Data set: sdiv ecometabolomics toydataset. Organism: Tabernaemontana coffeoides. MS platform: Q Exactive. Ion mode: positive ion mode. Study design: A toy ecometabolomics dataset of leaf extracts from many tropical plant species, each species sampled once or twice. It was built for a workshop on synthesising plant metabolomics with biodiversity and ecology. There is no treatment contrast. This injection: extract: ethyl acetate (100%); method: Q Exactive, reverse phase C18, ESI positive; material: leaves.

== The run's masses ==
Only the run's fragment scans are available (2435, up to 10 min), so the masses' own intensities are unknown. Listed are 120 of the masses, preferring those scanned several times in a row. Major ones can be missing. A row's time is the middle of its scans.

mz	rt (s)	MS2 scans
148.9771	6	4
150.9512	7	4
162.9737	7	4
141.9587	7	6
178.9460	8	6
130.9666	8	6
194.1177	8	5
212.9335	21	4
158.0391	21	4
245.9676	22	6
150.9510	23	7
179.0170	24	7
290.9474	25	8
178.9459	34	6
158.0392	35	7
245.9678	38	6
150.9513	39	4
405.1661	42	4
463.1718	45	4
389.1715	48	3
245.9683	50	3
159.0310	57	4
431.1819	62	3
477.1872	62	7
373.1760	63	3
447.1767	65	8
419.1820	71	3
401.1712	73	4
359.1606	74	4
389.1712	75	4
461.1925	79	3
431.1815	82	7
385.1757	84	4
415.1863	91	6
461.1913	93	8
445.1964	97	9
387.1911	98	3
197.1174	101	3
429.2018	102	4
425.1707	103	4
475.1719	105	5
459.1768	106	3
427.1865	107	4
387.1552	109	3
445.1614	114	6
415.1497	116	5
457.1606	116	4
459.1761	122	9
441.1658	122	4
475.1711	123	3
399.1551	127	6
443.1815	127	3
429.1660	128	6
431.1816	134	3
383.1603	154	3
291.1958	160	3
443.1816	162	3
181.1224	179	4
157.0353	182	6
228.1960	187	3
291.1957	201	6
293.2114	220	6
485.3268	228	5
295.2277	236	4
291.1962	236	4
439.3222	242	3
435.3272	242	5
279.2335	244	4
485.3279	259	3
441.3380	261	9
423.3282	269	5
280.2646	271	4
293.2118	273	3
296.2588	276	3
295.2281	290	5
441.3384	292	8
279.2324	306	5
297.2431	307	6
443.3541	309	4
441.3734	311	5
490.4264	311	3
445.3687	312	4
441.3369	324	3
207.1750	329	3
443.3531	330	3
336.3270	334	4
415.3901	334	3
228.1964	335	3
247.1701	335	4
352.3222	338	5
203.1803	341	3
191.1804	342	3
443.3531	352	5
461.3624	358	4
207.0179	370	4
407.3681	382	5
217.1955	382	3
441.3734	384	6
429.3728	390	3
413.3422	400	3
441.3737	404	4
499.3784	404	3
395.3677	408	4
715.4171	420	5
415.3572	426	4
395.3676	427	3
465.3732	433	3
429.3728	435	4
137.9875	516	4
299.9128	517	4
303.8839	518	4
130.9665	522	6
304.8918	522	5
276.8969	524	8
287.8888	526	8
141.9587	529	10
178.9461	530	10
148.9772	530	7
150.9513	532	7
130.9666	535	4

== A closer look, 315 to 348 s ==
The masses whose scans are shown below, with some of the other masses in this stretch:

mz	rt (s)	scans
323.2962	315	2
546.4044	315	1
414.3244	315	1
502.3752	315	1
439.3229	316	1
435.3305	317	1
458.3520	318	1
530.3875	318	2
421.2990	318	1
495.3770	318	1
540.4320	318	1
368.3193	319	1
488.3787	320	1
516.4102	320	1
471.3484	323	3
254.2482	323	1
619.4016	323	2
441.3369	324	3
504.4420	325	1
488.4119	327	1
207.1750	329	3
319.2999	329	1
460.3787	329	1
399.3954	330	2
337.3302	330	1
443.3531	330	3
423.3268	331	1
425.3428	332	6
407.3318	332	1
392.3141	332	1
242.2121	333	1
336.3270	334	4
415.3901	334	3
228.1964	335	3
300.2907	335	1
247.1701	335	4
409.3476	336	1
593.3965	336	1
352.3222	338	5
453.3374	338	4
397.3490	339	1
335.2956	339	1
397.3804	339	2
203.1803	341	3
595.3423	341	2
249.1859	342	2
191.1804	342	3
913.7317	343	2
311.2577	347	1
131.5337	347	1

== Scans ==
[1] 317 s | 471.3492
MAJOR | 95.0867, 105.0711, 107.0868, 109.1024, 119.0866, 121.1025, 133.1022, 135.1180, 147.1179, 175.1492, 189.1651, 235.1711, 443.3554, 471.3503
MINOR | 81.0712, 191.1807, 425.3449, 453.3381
C30H46O4, [M+H]+: enoxolone or an isomer (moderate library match). O=C1C=C2C3CC(C)(C(=O)O)CCC3(C)CCC2(C)C2(C)CCC3C(C)(C)C(O)CCC3(C)C12 Ambiguous: CC1(C(=O)O)CCC2(C)CCC3(C)C(=C2C1)CC(=O)C1C2(C)CCC(O)C(C)(C)C2CCC13C fits too. Compound class: Prenol lipids.
Fragment ions:
- 471.3503 = C30H47O4+ (precursor)
- 453.3381 = C30H45O3+ (H2O lost)
- 425.3449 = C29H45O2+ (CH2O2 lost)
- 235.1711 = C15H23O2+
- 191.1807 = C14H23+
- 189.1651 = C14H21+
- 175.1492 = C13H19+
- 147.1179 = C11H15+
- 135.1180 = C10H15+
- 133.1022 = C10H13+
- 119.0866 = C9H11+
- 109.1024 = C8H13+
- 107.0868 = C8H11+
- 105.0711 = C8H9+
- 95.0867 = C7H11+
- 81.0712 = C6H9+

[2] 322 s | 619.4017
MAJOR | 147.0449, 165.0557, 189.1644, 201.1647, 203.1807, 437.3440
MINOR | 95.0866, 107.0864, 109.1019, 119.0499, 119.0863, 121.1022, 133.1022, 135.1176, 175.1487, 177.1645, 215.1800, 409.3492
[M+H]+ of C39H54O6; a weak lead is 3-O-cis-Coumaroylmaslinic acid, CC1(C)CCC2(C(=O)O)CCC3(C)C(=CCC4C5(C)CC(O)C(OC(=O)C=Cc6ccc(O)cc6)C(C)(C)C5CCC43C)C2C1 or something close to it. Estimated probability 0.52.
Fragment ions:
- 437.3440 = C30H45O2+
- 409.3492 = C29H45O+
- 215.1800 = C16H23+
- 203.1807 = C15H23+
- 201.1647 = C15H21+
- 189.1644 = C14H21+
- 177.1645 = C13H21+
- 175.1487 = C13H19+
- 165.0557 = C9H9O3+
- 147.0449 = C9H7O2+
- 135.1176 = C10H15+
- 133.1022 = C10H13+
- 119.0863 = C9H11+
- 119.0499 = C8H7O+
- 109.1019 = C8H13+
- 107.0864 = C8H11+
- 95.0866 = C7H11+
Possible structures for C39H54O6 [M+H]+ (probability):
- 3-O-cis-Coumaroylmaslinic acid, CC1(C)CCC2(C(=O)O)CCC3(C)C(=CCC4C5(C)CC(O)C(OC(=O)C=Cc6ccc(O)cc6)C(C)(C)C5CCC43C)C2C1 0.17
- CC1CCC2(C(=O)O)CCC3(C)C(=CCC4C5(C)CC(O)C(OC(=O)C=Cc6ccc(O)cc6)C(C)(C)C5CCC43C)C2C1C 0.09
- none of these 0.74

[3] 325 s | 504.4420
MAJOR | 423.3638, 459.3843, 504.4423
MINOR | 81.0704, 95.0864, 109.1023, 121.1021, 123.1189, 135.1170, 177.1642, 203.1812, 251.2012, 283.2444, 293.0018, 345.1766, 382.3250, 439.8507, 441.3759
Composition C32H58NO3+; not identified further. Estimated probability 0.97.
Fragment ions:
- 504.4423 = C32H58NO3+ (precursor)
- 459.3843 = C30H51O3+ (C2H7N lost)
- 441.3759 = C30H49O2+
- 423.3638 = C30H47O+
- 251.2012 = C16H27O2+
- 203.1812 = C15H23+
- 177.1642 = C13H21+
- 135.1170 = C10H15+
- 109.1023 = C8H13+
- 95.0864 = C7H11+
- 81.0704 = C6H9+

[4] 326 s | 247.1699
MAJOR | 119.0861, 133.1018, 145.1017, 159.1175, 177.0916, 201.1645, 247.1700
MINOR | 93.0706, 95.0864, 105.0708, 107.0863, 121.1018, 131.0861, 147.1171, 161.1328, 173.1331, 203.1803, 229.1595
Composition C16H23O2+; not identified further. Estimated probability 1.00.
Fragment ions:
- 247.1700 = C16H23O2+ (precursor)
- 229.1595 = C16H21O+ (H2O lost)
- 203.1803 = C15H23+ (CO2 lost)
- 201.1645 = C15H21+ (CH2O2 lost)
- 177.0916 = C11H13O2+ (C5H10 lost)
- 173.1331 = C13H17+ (C3H6O2 lost)
- 161.1328 = C12H17+ (C4H6O2 lost)
- 159.1175 = C12H15+ (C4H8O2 lost)
- 147.1171 = C11H15+
- 145.1017 = C11H13+
- 133.1018 = C10H13+
- 131.0861 = C10H11+
- 119.0861 = C9H11+
- 107.0863 = C8H11+
- 105.0708 = C8H9+
- 95.0864 = C7H11+
- 93.0706 = C7H9+

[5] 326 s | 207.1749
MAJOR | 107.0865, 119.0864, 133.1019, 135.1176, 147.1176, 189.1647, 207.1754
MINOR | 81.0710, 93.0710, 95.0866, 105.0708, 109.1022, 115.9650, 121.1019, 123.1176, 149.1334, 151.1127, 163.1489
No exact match. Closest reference: 12-Hydroxy lauric acid, O=C(O)CCCCCCCCCCCO ([M+H-2H2O]+ 181.1587), shifted by +26.0157 (+C2H2). That gives C14H23O+. Likely change: C2H2 more (two carbons and a double bond). Treat the relationship as a lead only.
Fragment ions:
- 207.1754 = C14H23O+ (precursor)
- 189.1647 = C14H21+ (H2O lost)
- 163.1489 = C12H19+ (C2H4O lost)
- 151.1127 = C10H15O+ (C4H8 lost)
- 149.1334 = C11H17+ (C3H6O lost)
- 147.1176 = C11H15+ (C3H8O lost)
- 135.1176 = C10H15+ (C4H8O lost)
- 133.1019 = C10H13+ (C4H10O lost)
- 123.1176 = C9H15+ (C5H8O lost)
- 119.0864 = C9H11+ (C5H12O lost)
- 109.1022 = C8H13+ (C6H10O lost)
- 107.0865 = C8H11+
- 105.0708 = C8H9+
- 95.0866 = C7H11+
- 93.0710 = C7H9+
- 81.0710 = C6H9+

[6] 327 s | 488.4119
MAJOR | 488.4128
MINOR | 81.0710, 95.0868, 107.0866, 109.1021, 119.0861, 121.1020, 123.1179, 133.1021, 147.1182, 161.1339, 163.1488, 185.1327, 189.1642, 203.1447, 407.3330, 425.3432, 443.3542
Composition C31H54NO3+; not identified further. Estimated probability 1.00.
Fragment ions:
- 488.4128 = C31H54NO3+ (precursor)
- 443.3542 = C29H47O3+ (C2H7N lost)
- 425.3432 = C29H45O2+
- 407.3330 = C29H43O+
- 203.1447 = C14H19O+
- 189.1642 = C14H21+
- 185.1327 = C14H17+
- 163.1488 = C12H19+
- 161.1339 = C12H17+
- 147.1182 = C11H15+
- 133.1021 = C10H13+
- 123.1179 = C9H15+
- 119.0861 = C9H11+
- 109.1021 = C8H13+
- 107.0866 = C8H11+
- 95.0868 = C7H11+
- 81.0710 = C6H9+

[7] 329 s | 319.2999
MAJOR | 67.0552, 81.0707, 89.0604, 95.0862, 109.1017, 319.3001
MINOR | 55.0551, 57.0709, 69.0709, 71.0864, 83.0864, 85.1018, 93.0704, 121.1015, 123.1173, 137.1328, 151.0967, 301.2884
Composition C22H39O+; not identified further. Estimated probability 1.00. Likely class: Fatty Acyls.
Fragment ions:
- 319.3001 = C22H39O+ (precursor)
- 301.2884 = C22H37+ (H2O lost)
- 137.1328 = C10H17+
- 123.1173 = C9H15+
- 109.1017 = C8H13+
- 95.0862 = C7H11+
- 93.0704 = C7H9+
- 85.1018 = C6H13+
- 83.0864 = C6H11+
- 81.0707 = C6H9+
- 71.0864 = C5H11+
- 69.0709 = C5H9+
- 67.0552 = C5H7+
- 57.0709 = C4H9+
- 55.0551 = C4H7+

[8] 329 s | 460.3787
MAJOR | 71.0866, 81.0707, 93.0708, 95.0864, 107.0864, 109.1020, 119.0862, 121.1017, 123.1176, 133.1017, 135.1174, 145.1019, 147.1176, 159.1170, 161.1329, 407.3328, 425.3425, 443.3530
Likely formula C29H46O3 ([M+NH4]+, ion C29H50NO3+). Estimated probability 0.98.
Fragment ions:
- 443.3530 = C29H47O3+ (NH3 lost)
- 425.3425 = C29H45O2+ (H2O + NH3 lost)
- 407.3328 = C29H43O+ (2 H2O + NH3 lost)
- 161.1329 = C12H17+
- 159.1170 = C12H15+
- 147.1176 = C11H15+
- 145.1019 = C11H13+
- 135.1174 = C10H15+
- 133.1017 = C10H13+
- 123.1176 = C9H15+
- 119.0862 = C9H11+
- 109.1020 = C8H13+
- 107.0864 = C8H11+
- 95.0864 = C7H11+
- 93.0708 = C7H9+
- 81.0707 = C6H9+
- 71.0866 = C5H11+

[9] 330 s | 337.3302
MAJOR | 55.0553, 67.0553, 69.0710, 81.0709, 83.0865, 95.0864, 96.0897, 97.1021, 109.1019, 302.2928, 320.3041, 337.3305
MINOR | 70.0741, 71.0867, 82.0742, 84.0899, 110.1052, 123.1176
Mass differences fit NH3 to 320.3041, H2O + NH3 to 302.2928. Small ions: 123.1176 C9H15+, 109.1019 C8H13+, 97.1021 C7H13+, 95.0864 C7H11+, 83.0865 C6H11+, 81.0709 C6H9+, 71.0867 C5H11+, 69.0710 C5H9+, 67.0553 C5H7+, 55.0553 C4H7+. Ranked ion formulas (unconfirmed): C18H42N4Na+, score 0.43. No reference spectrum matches.

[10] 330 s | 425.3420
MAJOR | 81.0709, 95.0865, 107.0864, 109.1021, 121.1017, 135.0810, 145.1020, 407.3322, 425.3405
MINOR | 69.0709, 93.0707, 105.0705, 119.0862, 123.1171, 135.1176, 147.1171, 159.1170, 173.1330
Composition C29H45O2+; not identified further. Estimated probability 0.99. Likely class: Steroids and steroid derivatives.
Fragment ions:
- 425.3405 = C29H45O2+ (precursor)
- 407.3322 = C29H43O+ (H2O lost)
- 173.1330 = C13H17+
- 159.1170 = C12H15+
- 147.1171 = C11H15+
- 145.1020 = C11H13+
- 135.1176 = C10H15+
- 135.0810 = C9H11O+
- 123.1171 = C9H15+
- 119.0862 = C9H11+
- 109.1021 = C8H13+
- 107.0864 = C8H11+
- 105.0705 = C8H9+
- 95.0865 = C7H11+
- 93.0707 = C7H9+
- 81.0709 = C6H9+
- 69.0709 = C5H9+

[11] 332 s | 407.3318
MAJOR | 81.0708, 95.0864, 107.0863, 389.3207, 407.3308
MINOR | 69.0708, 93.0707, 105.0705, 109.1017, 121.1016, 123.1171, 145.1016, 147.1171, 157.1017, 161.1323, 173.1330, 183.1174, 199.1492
Elutes with scan 8, and together they fit one molecule, C29H46O3, as [M+NH4]+ there and [M+H-2H2O]+ here. That would make the ion C29H43O+.
Fragment ions:
- 407.3308 = C29H43O+ (precursor)
- 389.3207 = C29H41+ (H2O lost)
- 199.1492 = C15H19+
- 183.1174 = C14H15+
- 173.1330 = C13H17+
- 161.1323 = C12H17+
- 157.1017 = C12H13+
- 147.1171 = C11H15+
- 145.1016 = C11H13+
- 123.1171 = C9H15+
- 109.1017 = C8H13+
- 107.0863 = C8H11+
- 105.0705 = C8H9+
- 95.0864 = C7H11+
- 93.0707 = C7H9+
- 81.0708 = C6H9+
- 69.0708 = C5H9+

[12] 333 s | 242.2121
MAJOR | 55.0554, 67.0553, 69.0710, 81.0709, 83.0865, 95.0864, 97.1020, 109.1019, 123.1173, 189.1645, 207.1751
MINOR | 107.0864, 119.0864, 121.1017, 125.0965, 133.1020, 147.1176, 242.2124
Composition C14H28NO2+; not identified further. Estimated probability 1.00.
Fragment ions:
- 242.2124 = C14H28NO2+ (precursor)
- 207.1751 = C14H23O+ (H2O + NH3 lost)
- 189.1645 = C14H21+ (2 H2O + NH3 lost)
- 147.1176 = C11H15+
- 133.1020 = C10H13+
- 125.0965 = C8H13O+
- 123.1173 = C9H15+
- 119.0864 = C9H11+
- 109.1019 = C8H13+
- 107.0864 = C8H11+
- 97.1020 = C7H13+
- 95.0864 = C7H11+
- 83.0865 = C6H11+
- 81.0709 = C6H9+
- 69.0710 = C5H9+
- 67.0553 = C5H7+
- 55.0554 = C4H7+

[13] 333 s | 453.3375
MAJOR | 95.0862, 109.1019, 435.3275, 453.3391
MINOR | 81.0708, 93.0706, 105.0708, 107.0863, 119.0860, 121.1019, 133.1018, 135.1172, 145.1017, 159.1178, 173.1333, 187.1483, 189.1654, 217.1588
Composition C30H45O3+; not identified further. Estimated probability 1.00.
Fragment ions:
- 453.3391 = C30H45O3+ (precursor)
- 435.3275 = C30H43O2+ (H2O lost)
- 217.1588 = C15H21O+
- 189.1654 = C14H21+
- 187.1483 = C14H19+
- 173.1333 = C13H17+
- 159.1178 = C12H15+
- 145.1017 = C11H13+
- 135.1172 = C10H15+
- 133.1018 = C10H13+
- 119.0860 = C9H11+
- 109.1019 = C8H13+
- 107.0863 = C8H11+
- 105.0708 = C8H9+
- 95.0862 = C7H11+
- 93.0706 = C7H9+
- 81.0708 = C6H9+

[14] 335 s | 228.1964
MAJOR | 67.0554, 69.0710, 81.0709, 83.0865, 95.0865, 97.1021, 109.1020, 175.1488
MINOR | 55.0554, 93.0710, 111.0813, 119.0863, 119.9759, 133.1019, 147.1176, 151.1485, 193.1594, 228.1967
Composition C13H26NO2+; not identified further. Estimated probability 1.00. Likely class: Fatty Acyls.
Fragment ions:
- 228.1967 = C13H26NO2+ (precursor)
- 193.1594 = C13H21O+ (H2O + NH3 lost)
- 175.1488 = C13H19+ (2 H2O + NH3 lost)
- 151.1485 = C11H19+ (C2H7NO2 lost)
- 147.1176 = C11H15+
- 133.1019 = C10H13+
- 119.0863 = C9H11+
- 111.0813 = C7H11O+
- 109.1020 = C8H13+
- 97.1021 = C7H13+
- 95.0865 = C7H11+
- 93.0710 = C7H9+
- 83.0865 = C6H11+
- 81.0709 = C6H9+
- 69.0710 = C5H9+
- 67.0554 = C5H7+
- 55.0554 = C4H7+

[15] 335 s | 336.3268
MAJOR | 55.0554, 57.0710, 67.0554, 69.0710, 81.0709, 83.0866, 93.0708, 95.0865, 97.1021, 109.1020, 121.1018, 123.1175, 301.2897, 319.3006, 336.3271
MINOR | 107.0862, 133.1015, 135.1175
Composition C22H42NO+; not identified further. Estimated probability 0.99.
Fragment ions:
- 336.3271 = C22H42NO+ (precursor)
- 319.3006 = C22H39O+ (NH3 lost)
- 301.2897 = C22H37+ (H2O + NH3 lost)
- 135.1175 = C10H15+
- 133.1015 = C10H13+
- 123.1175 = C9H15+
- 109.1020 = C8H13+
- 107.0862 = C8H11+
- 97.1021 = C7H13+
- 95.0865 = C7H11+
- 93.0708 = C7H9+
- 83.0866 = C6H11+
- 81.0709 = C6H9+
- 69.0710 = C5H9+
- 67.0554 = C5H7+
- 57.0710 = C4H9+
- 55.0554 = C4H7+

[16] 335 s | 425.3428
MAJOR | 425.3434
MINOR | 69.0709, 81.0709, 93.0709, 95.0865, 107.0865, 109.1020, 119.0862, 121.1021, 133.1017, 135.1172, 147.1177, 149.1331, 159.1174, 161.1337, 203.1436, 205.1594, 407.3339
Composition C29H45O2+; not identified further. Estimated probability 1.00.
Fragment ions:
- 425.3434 = C29H45O2+ (precursor)
- 407.3339 = C29H43O+ (H2O lost)
- 205.1594 = C14H21O+
- 203.1436 = C14H19O+
- 161.1337 = C12H17+
- 159.1174 = C12H15+
- 149.1331 = C11H17+
- 147.1177 = C11H15+
- 135.1172 = C10H15+
- 133.1017 = C10H13+
- 119.0862 = C9H11+
- 109.1020 = C8H13+
- 107.0865 = C8H11+
- 95.0865 = C7H11+
- 93.0709 = C7H9+
- 81.0709 = C6H9+
- 69.0709 = C5H9+

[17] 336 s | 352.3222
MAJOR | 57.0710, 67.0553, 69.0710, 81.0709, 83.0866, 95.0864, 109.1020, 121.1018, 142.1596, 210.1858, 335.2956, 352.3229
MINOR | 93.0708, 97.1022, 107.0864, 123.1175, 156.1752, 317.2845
Composition C22H42NO2+; not identified further. Estimated probability 0.93.
Fragment ions:
- 352.3229 = C22H42NO2+ (precursor)
- 335.2956 = C22H39O2+ (NH3 lost)
- 317.2845 = C22H37O+ (H2O + NH3 lost)
- 210.1858 = C13H24NO+
- 156.1752 = C10H22N+
- 142.1596 = C9H20N+
- 123.1175 = C9H15+
- 109.1020 = C8H13+
- 107.0864 = C8H11+
- 97.1022 = C7H13+
- 95.0864 = C7H11+
- 93.0708 = C7H9+
- 83.0866 = C6H11+
- 81.0709 = C6H9+
- 69.0710 = C5H9+
- 67.0553 = C5H7+
- 57.0710 = C4H9+

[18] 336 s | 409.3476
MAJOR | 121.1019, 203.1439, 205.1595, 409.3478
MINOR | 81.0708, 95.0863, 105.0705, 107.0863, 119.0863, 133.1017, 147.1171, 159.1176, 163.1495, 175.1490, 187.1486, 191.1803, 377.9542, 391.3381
Composition C29H45O+; not identified further. Estimated probability 1.00.
Fragment ions:
- 409.3478 = C29H45O+ (precursor)
- 391.3381 = C29H43+ (H2O lost)
- 205.1595 = C14H21O+
- 203.1439 = C14H19O+
- 191.1803 = C14H23+
- 187.1486 = C14H19+
- 175.1490 = C13H19+
- 163.1495 = C12H19+
- 159.1176 = C12H15+
- 147.1171 = C11H15+
- 133.1017 = C10H13+
- 119.0863 = C9H11+
- 107.0863 = C8H11+
- 105.0705 = C8H9+
- 95.0863 = C7H11+
- 81.0708 = C6H9+

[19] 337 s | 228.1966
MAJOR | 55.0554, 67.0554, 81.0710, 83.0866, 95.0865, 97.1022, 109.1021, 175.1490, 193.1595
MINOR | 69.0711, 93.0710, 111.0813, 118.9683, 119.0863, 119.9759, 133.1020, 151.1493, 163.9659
Composition C13H26NO2+; not identified further. Estimated probability 1.00. Likely class: Fatty Acyls.
Fragment ions:
- 193.1595 = C13H21O+ (H2O + NH3 lost)
- 175.1490 = C13H19+ (2 H2O + NH3 lost)
- 151.1493 = C11H19+ (C2H7NO2 lost)
- 133.1020 = C10H13+
- 119.0863 = C9H11+
- 111.0813 = C7H11O+
- 109.1021 = C8H13+
- 97.1022 = C7H13+
- 95.0865 = C7H11+
- 93.0710 = C7H9+
- 83.0866 = C6H11+
- 81.0710 = C6H9+
- 69.0711 = C5H9+
- 67.0554 = C5H7+
- 55.0554 = C4H7+

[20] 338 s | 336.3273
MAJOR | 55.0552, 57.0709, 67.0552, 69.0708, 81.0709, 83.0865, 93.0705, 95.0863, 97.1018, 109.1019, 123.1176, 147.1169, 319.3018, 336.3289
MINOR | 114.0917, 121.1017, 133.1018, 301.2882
Composition C22H42NO+; not identified further. Estimated probability 0.99.
Fragment ions:
- 336.3289 = C22H42NO+ (precursor)
- 319.3018 = C22H39O+ (NH3 lost)
- 301.2882 = C22H37+ (H2O + NH3 lost)
- 147.1169 = C11H15+
- 133.1018 = C10H13+
- 123.1176 = C9H15+
- 114.0917 = C6H12NO+
- 109.1019 = C8H13+
- 97.1018 = C7H13+
- 95.0863 = C7H11+
- 93.0705 = C7H9+
- 83.0865 = C6H11+
- 81.0709 = C6H9+
- 69.0708 = C5H9+
- 67.0552 = C5H7+
- 57.0709 = C4H9+
- 55.0552 = C4H7+

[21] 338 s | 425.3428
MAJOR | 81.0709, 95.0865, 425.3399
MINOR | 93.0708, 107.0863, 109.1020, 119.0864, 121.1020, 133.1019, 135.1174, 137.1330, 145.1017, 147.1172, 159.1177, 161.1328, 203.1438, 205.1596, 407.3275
Composition C29H45O2+; not identified further. Estimated probability 0.99.
Fragment ions:
- 425.3399 = C29H45O2+ (precursor)
- 205.1596 = C14H21O+
- 203.1438 = C14H19O+
- 161.1328 = C12H17+
- 159.1177 = C12H15+
- 147.1172 = C11H15+
- 145.1017 = C11H13+
- 137.1330 = C10H17+
- 135.1174 = C10H15+
- 133.1019 = C10H13+
- 119.0864 = C9H11+
- 109.1020 = C8H13+
- 107.0863 = C8H11+
- 95.0865 = C7H11+
- 93.0708 = C7H9+
- 81.0709 = C6H9+

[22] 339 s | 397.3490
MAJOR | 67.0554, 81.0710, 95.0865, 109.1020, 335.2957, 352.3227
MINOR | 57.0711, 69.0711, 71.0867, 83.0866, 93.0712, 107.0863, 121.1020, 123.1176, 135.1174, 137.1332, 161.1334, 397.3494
Ion formula probably C28H45O+. Estimated probability 0.66.
Fragment ions:
- 397.3494 = C28H45O+ (precursor)
- 161.1334 = C12H17+
- 137.1332 = C10H17+
- 135.1174 = C10H15+
- 123.1176 = C9H15+
- 109.1020 = C8H13+
- 107.0863 = C8H11+
- 95.0865 = C7H11+
- 93.0712 = C7H9+
- 83.0866 = C6H11+
- 81.0710 = C6H9+
- 71.0867 = C5H11+
- 69.0711 = C5H9+
- 67.0554 = C5H7+
- 57.0711 = C4H9+
Possible structures for C28H44O [M+H]+ (probability):
- Vitamin D2, C=C1CCC(O)CC1=CC=C1CCCC2(C)C1CCC2C(C)C=CC(C)C(C)C 0.20
- none of these 0.80

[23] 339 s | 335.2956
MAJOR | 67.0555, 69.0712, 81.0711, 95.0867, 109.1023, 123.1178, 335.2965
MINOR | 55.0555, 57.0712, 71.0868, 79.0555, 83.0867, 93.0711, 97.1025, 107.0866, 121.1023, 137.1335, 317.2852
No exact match. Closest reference: FA 20:2;O ([M+H-H2O]+ 307.2632), shifted by +28.0313 (+C2H4). Ion formula C22H39O2+. Likely change: C2H4 more (chain two carbons longer, or two methyls).
Fragment ions:
- 335.2965 = C22H39O2+ (precursor)
- 317.2852 = C22H37O+ (H2O lost)
- 137.1335 = C10H17+
- 123.1178 = C9H15+
- 109.1023 = C8H13+
- 107.0866 = C8H11+
- 97.1025 = C7H13+
- 95.0867 = C7H11+
- 93.0711 = C7H9+
- 83.0867 = C6H11+
- 81.0711 = C6H9+
- 79.0555 = C6H7+
- 71.0868 = C5H11+
- 69.0712 = C5H9+
- 67.0555 = C5H7+
- 57.0712 = C4H9+
- 55.0555 = C4H7+

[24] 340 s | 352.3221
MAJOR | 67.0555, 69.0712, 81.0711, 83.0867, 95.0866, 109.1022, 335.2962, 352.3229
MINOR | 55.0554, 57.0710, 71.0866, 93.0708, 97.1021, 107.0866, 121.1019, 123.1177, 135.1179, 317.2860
Composition C22H42NO2+; not identified further. Estimated probability 1.00. Likely class: Fatty Acyls.
Fragment ions:
- 352.3229 = C22H42NO2+ (precursor)
- 335.2962 = C22H39O2+ (NH3 lost)
- 317.2860 = C22H37O+ (H2O + NH3 lost)
- 135.1179 = C10H15+
- 123.1177 = C9H15+
- 109.1022 = C8H13+
- 107.0866 = C8H11+
- 97.1021 = C7H13+
- 95.0866 = C7H11+
- 93.0708 = C7H9+
- 83.0867 = C6H11+
- 81.0711 = C6H9+
- 71.0866 = C5H11+
- 69.0712 = C5H9+
- 67.0555 = C5H7+
- 57.0710 = C4H9+
- 55.0554 = C4H7+

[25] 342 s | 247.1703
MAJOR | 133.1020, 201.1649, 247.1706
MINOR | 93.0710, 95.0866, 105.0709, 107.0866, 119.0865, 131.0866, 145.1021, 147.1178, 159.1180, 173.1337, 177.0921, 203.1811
Composition C16H23O2+; not identified further. Estimated probability 1.00.
Fragment ions:
- 247.1706 = C16H23O2+ (precursor)
- 203.1811 = C15H23+ (CO2 lost)
- 201.1649 = C15H21+ (CH2O2 lost)
- 177.0921 = C11H13O2+ (C5H10 lost)
- 173.1337 = C13H17+ (C3H6O2 lost)
- 159.1180 = C12H15+ (C4H8O2 lost)
- 147.1178 = C11H15+
- 145.1021 = C11H13+
- 133.1020 = C10H13+
- 131.0866 = C10H11+
- 119.0865 = C9H11+
- 107.0866 = C8H11+
- 105.0709 = C8H9+
- 95.0866 = C7H11+
- 93.0710 = C7H9+

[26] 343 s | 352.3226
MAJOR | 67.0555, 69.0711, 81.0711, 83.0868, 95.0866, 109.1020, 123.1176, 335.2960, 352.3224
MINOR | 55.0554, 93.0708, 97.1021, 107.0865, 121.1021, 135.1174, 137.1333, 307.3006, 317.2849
Composition C22H42NO2+; not identified further. Estimated probability 1.00. Likely class: Fatty Acyls.
Fragment ions:
- 352.3224 = C22H42NO2+ (precursor)
- 335.2960 = C22H39O2+ (NH3 lost)
- 317.2849 = C22H37O+ (H2O + NH3 lost)
- 307.3006 = C21H39O+ (CH3NO lost)
- 137.1333 = C10H17+
- 135.1174 = C10H15+
- 123.1176 = C9H15+
- 109.1020 = C8H13+
- 107.0865 = C8H11+
- 97.1021 = C7H13+
- 95.0866 = C7H11+
- 93.0708 = C7H9+
- 83.0868 = C6H11+
- 81.0711 = C6H9+
- 69.0711 = C5H9+
- 67.0555 = C5H7+
- 55.0554 = C4H7+

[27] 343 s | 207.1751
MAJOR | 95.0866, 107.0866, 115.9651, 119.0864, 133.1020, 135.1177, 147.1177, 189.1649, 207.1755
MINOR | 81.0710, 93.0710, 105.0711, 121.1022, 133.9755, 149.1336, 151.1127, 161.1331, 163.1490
Composition C14H23O+; not identified further. Estimated probability 1.00.
Fragment ions:
- 207.1755 = C14H23O+ (precursor)
- 189.1649 = C14H21+ (H2O lost)
- 163.1490 = C12H19+ (C2H4O lost)
- 161.1331 = C12H17+ (C2H6O lost)
- 151.1127 = C10H15O+ (C4H8 lost)
- 149.1336 = C11H17+ (C3H6O lost)
- 147.1177 = C11H15+ (C3H8O lost)
- 135.1177 = C10H15+ (C4H8O lost)
- 133.1020 = C10H13+ (C4H10O lost)
- 119.0864 = C9H11+ (C5H12O lost)
- 107.0866 = C8H11+
- 105.0711 = C8H9+
- 95.0866 = C7H11+
- 93.0710 = C7H9+
- 81.0710 = C6H9+

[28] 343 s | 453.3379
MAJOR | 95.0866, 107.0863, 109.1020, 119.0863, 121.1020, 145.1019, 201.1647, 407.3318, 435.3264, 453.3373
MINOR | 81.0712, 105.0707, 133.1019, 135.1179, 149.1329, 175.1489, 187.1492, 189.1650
Composition C30H45O3+; not identified further. Estimated probability 1.00. Likely class: Prenol lipids.
Fragment ions:
- 453.3373 = C30H45O3+ (precursor)
- 435.3264 = C30H43O2+ (H2O lost)
- 407.3318 = C29H43O+ (CH2O2 lost)
- 201.1647 = C15H21+
- 189.1650 = C14H21+
- 187.1492 = C14H19+
- 175.1489 = C13H19+
- 149.1329 = C11H17+
- 145.1019 = C11H13+
- 135.1179 = C10H15+
- 133.1019 = C10H13+
- 119.0863 = C9H11+
- 109.1020 = C8H13+
- 107.0863 = C8H11+
- 105.0707 = C8H9+
- 95.0866 = C7H11+
- 81.0712 = C6H9+

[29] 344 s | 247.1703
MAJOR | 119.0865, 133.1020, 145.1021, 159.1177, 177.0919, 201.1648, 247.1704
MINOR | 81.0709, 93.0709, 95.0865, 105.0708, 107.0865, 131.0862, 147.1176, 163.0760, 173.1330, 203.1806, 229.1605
Composition C16H23O2+; not identified further. Estimated probability 1.00.
Fragment ions:
- 247.1704 = C16H23O2+ (precursor)
- 229.1605 = C16H21O+ (H2O lost)
- 203.1806 = C15H23+ (CO2 lost)
- 201.1648 = C15H21+ (CH2O2 lost)
- 177.0919 = C11H13O2+ (C5H10 lost)
- 173.1330 = C13H17+ (C3H6O2 lost)
- 163.0760 = C10H11O2+ (C6H12 lost)
- 159.1177 = C12H15+ (C4H8O2 lost)
- 147.1176 = C11H15+
- 145.1021 = C11H13+
- 133.1020 = C10H13+
- 131.0862 = C10H11+
- 119.0865 = C9H11+
- 107.0865 = C8H11+
- 105.0708 = C8H9+
- 95.0865 = C7H11+
- 93.0709 = C7H9+
- 81.0709 = C6H9+

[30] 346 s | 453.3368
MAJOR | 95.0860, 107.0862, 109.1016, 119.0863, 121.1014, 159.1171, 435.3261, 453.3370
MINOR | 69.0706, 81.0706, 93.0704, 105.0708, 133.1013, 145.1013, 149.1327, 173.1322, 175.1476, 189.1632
Composition C30H45O3+; not identified further. Estimated probability 1.00.
Fragment ions:
- 453.3370 = C30H45O3+ (precursor)
- 435.3261 = C30H43O2+ (H2O lost)
- 173.1322 = C13H17+
- 159.1171 = C12H15+
- 149.1327 = C11H17+
- 145.1013 = C11H13+
- 133.1013 = C10H13+
- 119.0863 = C9H11+
- 109.1016 = C8H13+
- 107.0862 = C8H11+
- 105.0708 = C8H9+
- 95.0860 = C7H11+
- 93.0704 = C7H9+
- 81.0706 = C6H9+
- 69.0706 = C5H9+

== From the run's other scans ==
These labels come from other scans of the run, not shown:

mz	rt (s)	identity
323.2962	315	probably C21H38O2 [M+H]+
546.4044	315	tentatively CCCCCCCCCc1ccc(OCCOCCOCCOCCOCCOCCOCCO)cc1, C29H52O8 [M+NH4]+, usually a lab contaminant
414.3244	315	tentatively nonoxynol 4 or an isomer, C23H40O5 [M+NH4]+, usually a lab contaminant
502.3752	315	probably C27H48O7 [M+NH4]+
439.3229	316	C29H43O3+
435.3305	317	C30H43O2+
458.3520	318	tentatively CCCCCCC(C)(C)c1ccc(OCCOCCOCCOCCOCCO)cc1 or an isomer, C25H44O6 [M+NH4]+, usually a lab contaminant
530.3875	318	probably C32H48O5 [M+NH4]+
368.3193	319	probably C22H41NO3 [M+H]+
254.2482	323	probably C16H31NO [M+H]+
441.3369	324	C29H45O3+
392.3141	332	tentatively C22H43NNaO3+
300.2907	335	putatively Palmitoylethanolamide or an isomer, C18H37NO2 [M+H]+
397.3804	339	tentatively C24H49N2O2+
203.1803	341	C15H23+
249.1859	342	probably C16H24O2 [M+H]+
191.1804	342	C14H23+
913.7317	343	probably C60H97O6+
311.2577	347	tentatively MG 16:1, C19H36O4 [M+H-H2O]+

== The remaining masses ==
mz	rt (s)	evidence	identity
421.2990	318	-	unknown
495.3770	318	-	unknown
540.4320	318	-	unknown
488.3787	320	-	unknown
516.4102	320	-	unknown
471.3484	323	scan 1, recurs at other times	tentatively enoxolone or an isomer, C30H46O4 [M+H]+ (perhaps background, or a peak's tail)
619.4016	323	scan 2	tentatively 3-O-cis-Coumaroylmaslinic acid or an isomer, C39H54O6 [M+H]+
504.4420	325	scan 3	C32H58NO3+
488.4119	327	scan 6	C31H54NO3+
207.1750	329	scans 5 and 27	C14H23O+
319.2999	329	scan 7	C22H39O+
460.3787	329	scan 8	probably C29H46O3 [M+NH4]+
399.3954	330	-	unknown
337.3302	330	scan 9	unknown
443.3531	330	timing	probably [M+H]+ of the molecule that gives 460.3787 (C29H46O3)
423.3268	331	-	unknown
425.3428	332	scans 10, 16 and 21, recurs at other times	C29H45O2+ (perhaps background, or a peak's tail)
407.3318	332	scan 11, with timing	probably [M+H-2H2O]+ of the molecule that gives 460.3787 (C29H46O3)
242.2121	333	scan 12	C14H28NO2+
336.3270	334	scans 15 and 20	C22H42NO+
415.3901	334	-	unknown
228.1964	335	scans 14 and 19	C13H26NO2+
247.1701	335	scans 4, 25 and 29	C16H23O2+
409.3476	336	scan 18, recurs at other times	C29H45O+ (perhaps background, or a peak's tail)
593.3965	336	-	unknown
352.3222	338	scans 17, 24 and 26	C22H42NO2+
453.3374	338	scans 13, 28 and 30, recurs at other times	C30H45O3+ (perhaps background, or a peak's tail)
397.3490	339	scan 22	tentatively C28H45O+
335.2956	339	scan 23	C22H39O2+
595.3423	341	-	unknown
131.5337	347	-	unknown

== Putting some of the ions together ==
- At 329 s, 3 masses probably come from one molecule, C29H46O3: 460.3787 [M+NH4]+, 443.3531 [M+H]+ and 407.3318 [M+H-2H2O]+.